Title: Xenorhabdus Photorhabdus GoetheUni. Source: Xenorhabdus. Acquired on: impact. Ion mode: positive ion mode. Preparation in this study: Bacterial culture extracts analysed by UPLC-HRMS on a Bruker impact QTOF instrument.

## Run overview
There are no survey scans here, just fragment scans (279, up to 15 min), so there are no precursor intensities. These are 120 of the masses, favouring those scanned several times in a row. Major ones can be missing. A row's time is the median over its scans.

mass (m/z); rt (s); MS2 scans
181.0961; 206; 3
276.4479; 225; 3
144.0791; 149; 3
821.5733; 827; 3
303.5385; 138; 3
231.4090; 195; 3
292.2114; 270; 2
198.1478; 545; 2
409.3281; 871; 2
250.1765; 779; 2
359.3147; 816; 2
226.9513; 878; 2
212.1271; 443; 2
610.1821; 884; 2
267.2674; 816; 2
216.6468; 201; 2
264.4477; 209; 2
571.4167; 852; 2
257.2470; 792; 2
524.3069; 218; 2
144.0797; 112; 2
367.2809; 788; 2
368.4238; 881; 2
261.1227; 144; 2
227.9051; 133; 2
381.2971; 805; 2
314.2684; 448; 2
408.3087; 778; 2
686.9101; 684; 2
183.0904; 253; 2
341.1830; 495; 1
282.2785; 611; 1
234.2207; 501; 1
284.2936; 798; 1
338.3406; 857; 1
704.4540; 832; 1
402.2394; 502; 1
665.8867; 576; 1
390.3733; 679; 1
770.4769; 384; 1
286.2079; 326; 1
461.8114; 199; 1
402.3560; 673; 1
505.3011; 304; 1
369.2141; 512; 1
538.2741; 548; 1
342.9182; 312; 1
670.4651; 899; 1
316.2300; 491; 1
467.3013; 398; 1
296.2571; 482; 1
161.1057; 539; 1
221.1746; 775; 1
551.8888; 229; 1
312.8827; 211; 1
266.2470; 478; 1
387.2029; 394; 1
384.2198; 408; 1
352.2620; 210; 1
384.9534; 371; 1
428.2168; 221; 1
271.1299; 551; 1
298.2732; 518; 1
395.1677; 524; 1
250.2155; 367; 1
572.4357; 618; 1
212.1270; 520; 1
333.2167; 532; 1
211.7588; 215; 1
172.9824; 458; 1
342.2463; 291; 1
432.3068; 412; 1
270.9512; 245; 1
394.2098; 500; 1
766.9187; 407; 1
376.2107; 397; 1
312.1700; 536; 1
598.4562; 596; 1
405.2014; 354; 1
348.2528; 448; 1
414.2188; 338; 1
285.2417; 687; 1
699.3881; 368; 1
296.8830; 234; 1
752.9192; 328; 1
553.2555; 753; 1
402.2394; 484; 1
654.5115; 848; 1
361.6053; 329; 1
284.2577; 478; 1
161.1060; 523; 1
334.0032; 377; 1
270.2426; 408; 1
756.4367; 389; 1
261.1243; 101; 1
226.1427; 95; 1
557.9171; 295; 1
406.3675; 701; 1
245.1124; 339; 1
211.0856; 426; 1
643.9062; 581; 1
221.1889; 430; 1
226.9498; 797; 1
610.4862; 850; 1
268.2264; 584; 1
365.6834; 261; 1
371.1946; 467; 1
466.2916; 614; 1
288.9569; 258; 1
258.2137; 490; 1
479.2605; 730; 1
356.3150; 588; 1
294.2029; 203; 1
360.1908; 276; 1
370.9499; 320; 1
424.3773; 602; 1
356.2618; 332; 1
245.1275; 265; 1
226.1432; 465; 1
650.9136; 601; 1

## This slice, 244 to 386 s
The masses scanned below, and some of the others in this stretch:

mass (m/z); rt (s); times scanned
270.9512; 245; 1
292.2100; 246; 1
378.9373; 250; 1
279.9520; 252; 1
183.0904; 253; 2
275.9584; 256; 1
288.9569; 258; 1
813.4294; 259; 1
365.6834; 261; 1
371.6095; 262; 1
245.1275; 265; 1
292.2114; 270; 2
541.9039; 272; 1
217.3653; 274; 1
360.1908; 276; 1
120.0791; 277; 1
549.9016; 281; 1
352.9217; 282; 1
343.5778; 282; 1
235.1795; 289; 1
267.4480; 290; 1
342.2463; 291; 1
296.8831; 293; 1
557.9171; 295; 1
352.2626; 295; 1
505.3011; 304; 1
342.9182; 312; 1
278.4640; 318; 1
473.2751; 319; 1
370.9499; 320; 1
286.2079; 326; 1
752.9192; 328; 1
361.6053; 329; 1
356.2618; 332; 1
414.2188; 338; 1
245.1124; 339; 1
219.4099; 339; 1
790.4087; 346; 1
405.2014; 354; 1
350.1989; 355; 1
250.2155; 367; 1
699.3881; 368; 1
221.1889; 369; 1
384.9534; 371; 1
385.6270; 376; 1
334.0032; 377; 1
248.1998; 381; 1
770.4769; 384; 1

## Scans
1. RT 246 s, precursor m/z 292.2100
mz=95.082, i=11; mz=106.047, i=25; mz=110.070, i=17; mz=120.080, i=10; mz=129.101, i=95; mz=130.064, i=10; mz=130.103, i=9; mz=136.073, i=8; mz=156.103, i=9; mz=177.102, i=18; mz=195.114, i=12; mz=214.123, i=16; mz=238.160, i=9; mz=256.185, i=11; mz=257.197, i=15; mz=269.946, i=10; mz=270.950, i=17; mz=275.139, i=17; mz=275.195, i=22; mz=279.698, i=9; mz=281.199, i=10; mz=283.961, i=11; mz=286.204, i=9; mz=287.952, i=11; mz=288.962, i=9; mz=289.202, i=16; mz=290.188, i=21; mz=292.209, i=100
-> Low-mass fragments fit 106.047 C3H8NO3+.

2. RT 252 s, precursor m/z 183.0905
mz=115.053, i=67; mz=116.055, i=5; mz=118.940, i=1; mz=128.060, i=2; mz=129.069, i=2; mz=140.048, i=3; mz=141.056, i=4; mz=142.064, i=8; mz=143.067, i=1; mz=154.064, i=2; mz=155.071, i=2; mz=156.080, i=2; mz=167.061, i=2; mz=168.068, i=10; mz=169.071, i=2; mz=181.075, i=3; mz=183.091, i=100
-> Harman, Cc1nccc2c1[nH]c1ccccc12; C12H10N2, [M+H]+. No standard was run. Confidence 0.92. Class: Harmala alkaloids.
Candidates for C12H10N2 [M+H]+, with the chance of each: Harman, Cc1nccc2c1[nH]c1ccccc12 0.92; something else 0.08

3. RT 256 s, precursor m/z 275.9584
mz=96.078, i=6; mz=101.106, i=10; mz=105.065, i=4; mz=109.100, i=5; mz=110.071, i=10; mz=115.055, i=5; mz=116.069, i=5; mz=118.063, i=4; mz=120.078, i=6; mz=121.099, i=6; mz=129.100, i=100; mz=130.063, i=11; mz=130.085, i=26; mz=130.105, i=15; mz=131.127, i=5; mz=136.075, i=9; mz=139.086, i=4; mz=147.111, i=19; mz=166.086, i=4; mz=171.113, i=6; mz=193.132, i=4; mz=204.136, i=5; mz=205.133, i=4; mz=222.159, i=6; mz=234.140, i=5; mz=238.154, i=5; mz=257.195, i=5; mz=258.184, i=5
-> Unassigned.

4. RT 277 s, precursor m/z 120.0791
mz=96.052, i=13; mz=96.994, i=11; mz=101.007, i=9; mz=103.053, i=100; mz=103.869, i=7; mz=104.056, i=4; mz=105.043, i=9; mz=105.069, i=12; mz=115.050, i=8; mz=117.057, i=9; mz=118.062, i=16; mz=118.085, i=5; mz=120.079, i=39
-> Ion formula probably C8H10N+. This scan alone may not settle the call. Confidence 0.89.

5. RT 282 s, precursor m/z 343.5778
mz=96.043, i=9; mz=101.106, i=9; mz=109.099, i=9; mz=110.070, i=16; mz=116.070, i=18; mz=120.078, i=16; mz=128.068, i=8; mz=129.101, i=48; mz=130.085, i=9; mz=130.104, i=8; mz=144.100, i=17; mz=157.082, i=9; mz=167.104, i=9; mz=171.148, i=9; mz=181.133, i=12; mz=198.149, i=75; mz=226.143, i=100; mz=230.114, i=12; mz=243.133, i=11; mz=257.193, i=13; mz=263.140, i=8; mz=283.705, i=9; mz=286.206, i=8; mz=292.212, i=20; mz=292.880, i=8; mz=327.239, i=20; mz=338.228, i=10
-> Low-mass fragments fit 116.070 C5H10NO2+, 101.106 C5H13N2+.

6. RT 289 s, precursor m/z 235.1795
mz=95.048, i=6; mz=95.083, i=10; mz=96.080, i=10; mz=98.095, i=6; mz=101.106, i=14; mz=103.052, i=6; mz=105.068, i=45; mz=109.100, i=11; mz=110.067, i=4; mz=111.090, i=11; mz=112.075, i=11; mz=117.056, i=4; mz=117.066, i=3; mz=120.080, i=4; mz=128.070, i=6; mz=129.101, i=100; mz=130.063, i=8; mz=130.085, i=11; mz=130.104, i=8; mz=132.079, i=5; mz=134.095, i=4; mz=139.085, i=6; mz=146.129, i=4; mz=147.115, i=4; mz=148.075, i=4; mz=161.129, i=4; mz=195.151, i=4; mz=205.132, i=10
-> Ranked ion formulas (unconfirmed): C14H23N2O+ 0.46. Low-mass fragments fit 101.106 C5H13N2+, 98.095 C6H12N+.

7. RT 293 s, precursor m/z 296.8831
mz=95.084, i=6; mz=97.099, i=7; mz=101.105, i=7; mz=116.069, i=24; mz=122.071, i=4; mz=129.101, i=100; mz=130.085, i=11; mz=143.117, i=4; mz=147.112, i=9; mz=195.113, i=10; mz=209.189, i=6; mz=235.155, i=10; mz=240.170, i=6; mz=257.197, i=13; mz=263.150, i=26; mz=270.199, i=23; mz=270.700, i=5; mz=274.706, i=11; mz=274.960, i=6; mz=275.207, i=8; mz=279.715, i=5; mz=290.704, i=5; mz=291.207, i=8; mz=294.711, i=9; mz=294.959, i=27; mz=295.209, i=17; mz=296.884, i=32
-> No annotation.

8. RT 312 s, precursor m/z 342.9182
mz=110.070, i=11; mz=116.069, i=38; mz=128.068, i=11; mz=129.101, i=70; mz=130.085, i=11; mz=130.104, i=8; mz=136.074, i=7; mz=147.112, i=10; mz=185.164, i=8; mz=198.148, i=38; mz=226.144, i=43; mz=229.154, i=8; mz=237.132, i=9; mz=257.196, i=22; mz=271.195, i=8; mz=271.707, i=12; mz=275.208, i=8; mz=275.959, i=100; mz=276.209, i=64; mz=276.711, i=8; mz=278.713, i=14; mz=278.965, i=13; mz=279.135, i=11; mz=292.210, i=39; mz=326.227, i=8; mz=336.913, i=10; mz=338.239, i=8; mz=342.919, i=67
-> Low-mass fragments fit 116.069 C5H10NO2+.

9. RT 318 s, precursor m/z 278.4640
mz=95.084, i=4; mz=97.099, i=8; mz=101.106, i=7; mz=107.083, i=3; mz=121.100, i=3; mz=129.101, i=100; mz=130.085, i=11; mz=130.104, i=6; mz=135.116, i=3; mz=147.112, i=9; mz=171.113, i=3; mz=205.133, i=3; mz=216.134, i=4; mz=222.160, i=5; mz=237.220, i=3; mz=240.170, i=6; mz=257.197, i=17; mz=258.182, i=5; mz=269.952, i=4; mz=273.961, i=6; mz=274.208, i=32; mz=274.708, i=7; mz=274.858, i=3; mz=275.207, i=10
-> No annotation.

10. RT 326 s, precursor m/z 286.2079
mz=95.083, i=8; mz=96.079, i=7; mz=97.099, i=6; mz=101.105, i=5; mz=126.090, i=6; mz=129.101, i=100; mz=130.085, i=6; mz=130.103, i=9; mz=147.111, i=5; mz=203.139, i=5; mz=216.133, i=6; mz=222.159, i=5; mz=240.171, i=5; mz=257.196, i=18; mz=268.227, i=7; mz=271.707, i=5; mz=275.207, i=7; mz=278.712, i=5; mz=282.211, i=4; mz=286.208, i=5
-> Low-mass fragments fit 101.105 C5H13N2+, 97.099 C7H13+.

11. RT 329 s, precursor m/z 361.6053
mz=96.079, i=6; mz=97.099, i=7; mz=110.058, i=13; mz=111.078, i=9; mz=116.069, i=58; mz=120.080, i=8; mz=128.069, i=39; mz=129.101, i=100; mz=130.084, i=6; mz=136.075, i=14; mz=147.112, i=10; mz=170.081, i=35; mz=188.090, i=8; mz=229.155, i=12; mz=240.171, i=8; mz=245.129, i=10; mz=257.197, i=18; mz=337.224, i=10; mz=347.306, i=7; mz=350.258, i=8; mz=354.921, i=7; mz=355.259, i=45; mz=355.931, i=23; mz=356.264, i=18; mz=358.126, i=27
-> Low-mass fragments fit 116.069 C5H10NO2+, 97.099 C7H13+.

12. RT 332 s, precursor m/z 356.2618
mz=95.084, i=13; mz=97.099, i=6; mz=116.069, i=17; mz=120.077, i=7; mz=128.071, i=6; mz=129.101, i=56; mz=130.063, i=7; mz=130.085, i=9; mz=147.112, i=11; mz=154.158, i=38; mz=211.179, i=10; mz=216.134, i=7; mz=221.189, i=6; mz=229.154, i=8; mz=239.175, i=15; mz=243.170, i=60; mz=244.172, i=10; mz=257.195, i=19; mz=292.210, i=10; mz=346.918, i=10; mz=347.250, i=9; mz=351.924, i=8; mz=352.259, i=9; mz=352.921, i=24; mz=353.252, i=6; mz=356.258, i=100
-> Low-mass fragments fit 154.158 C10H20N+, 116.069 C5H10NO2+, 97.099 C7H13+.

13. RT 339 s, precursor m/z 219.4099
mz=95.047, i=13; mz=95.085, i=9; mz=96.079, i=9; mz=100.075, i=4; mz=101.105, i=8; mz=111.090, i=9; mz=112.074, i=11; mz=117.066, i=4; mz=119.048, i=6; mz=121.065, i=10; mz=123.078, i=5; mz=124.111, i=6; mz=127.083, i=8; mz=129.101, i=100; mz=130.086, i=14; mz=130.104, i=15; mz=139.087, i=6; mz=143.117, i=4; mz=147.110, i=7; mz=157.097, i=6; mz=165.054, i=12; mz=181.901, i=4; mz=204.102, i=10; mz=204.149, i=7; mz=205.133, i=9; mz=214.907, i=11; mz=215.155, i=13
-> Unassigned.

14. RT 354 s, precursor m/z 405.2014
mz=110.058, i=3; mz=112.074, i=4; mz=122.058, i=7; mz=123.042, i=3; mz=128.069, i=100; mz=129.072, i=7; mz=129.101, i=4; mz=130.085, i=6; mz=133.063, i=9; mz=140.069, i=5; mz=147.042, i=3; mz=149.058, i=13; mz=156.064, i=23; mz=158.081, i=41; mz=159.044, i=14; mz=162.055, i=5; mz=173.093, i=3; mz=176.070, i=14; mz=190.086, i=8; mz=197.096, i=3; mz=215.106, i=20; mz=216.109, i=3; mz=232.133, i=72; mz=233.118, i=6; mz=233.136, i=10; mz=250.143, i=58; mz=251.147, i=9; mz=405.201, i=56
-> Likely formula C21H28N2O6 ([M+H]+, ion C21H29N2O6+). Confidence 0.89. Class: Benzopyrans.
Candidates for C21H28N2O6 [M+H]+, with the chance of each: CC(C)CC(NC(=O)C(O)C(=O)C1CCCN1)C1Cc2cccc(O)c2C(=O)O1 (in silico) 0.14; something else 0.86

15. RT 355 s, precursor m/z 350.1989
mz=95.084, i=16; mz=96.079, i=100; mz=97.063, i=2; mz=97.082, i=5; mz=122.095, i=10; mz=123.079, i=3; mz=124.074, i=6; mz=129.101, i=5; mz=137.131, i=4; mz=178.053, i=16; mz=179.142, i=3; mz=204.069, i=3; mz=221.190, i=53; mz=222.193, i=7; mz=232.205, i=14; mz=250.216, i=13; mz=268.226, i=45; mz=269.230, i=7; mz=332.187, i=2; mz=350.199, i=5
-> Ranked ion formulas (unconfirmed): C16H32NO5S+ 0.27.

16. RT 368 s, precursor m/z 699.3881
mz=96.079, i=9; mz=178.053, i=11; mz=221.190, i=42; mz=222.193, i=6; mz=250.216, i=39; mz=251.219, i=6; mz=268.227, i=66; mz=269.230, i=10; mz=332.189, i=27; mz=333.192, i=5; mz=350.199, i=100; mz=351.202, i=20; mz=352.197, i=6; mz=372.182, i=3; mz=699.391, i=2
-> The ion at 350.199 would be the monomer if this is a proton-bound dimer. Ranked ion formulas (unconfirmed): C41H52FN4O5+ 0.45.

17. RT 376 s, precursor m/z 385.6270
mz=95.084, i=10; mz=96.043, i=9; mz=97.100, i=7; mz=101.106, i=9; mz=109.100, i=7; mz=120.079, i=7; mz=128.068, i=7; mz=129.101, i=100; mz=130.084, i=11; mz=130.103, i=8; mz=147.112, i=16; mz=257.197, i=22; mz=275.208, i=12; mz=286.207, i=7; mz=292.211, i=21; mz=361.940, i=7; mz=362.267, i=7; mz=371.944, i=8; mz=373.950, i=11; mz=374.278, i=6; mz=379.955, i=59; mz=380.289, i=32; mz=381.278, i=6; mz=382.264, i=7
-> Low-mass fragments fit 101.106 C5H13N2+, 97.100 C7H13+.

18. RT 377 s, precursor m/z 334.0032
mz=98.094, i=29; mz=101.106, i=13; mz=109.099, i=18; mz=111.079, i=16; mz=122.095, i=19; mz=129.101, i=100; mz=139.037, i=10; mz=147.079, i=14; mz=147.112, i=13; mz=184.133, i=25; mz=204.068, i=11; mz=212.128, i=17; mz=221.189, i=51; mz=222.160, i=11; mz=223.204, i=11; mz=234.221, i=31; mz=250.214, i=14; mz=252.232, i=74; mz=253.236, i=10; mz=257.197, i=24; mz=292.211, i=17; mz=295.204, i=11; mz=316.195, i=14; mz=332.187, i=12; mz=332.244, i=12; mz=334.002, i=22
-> Low-mass fragments fit 101.106 C5H13N2+, 98.094 C6H12N+.

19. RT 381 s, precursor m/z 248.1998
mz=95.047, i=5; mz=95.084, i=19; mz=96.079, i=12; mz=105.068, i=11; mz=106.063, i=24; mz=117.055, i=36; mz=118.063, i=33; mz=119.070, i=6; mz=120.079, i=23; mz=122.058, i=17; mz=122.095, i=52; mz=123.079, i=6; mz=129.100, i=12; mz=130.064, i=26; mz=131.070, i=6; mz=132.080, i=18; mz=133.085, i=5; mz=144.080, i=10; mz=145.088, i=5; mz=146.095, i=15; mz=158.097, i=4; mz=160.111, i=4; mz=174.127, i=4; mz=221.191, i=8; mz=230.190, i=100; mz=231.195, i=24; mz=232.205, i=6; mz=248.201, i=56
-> The ion is C16H26NO+. Confidence 1.00.

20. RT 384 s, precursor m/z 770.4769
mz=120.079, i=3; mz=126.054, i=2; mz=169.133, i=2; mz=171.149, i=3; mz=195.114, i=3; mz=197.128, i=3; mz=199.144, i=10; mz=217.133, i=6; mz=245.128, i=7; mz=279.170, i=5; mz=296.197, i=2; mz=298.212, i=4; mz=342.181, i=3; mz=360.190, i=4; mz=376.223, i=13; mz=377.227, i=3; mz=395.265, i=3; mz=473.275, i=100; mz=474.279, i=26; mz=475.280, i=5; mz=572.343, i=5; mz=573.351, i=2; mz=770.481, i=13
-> Likely formula C40H63N7O8 ([M+H]+, ion C40H64N7O8+). Confidence 0.96. Class: Polypeptides.
Candidates for C40H63N7O8 [M+H]+, with the chance of each: CC(C)CC(NC(=O)C(Cc1ccccc1)NC(=O)C1CCCN1C(=O)C1CCCN1C(=O)C(NC(=O)C(NC(=O)C(N)C(C)C)C(C)C)C(C)C)C(=O)O (in silico) 0.15; something else 0.85

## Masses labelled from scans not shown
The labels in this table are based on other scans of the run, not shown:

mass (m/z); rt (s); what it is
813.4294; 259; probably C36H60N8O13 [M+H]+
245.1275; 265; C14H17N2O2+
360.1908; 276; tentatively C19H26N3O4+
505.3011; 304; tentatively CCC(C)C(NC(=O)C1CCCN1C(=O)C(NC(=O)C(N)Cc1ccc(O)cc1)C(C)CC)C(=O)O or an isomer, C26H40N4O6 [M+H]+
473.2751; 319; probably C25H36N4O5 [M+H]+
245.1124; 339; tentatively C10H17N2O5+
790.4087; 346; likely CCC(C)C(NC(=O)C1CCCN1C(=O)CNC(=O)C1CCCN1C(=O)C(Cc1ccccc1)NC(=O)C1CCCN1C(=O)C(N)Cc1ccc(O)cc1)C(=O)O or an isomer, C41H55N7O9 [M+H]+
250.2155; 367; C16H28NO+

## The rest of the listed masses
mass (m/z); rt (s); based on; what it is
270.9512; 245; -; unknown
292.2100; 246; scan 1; unknown
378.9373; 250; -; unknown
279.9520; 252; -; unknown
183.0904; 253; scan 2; Harman, C12H10N2 [M+H]+
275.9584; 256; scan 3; unknown
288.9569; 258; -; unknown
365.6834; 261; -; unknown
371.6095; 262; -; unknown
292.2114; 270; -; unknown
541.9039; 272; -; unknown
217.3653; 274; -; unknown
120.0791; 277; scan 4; tentatively C8H10N+
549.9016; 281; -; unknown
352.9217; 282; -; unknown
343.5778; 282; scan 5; unknown
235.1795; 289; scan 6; unknown
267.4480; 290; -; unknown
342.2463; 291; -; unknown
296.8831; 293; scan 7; unknown
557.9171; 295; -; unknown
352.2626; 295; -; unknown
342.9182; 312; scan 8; unknown
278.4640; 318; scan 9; unknown
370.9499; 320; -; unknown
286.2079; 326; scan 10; unknown
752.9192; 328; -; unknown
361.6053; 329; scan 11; unknown
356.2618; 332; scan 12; unknown
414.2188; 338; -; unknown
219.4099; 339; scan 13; unknown
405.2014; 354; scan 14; probably C21H28N2O6 [M+H]+
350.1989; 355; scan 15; unknown
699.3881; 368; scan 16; unknown
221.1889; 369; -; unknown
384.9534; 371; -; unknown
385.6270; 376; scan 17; unknown
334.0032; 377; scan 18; unknown
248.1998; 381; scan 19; C16H26NO+
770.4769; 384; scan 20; probably C40H63N7O8 [M+H]+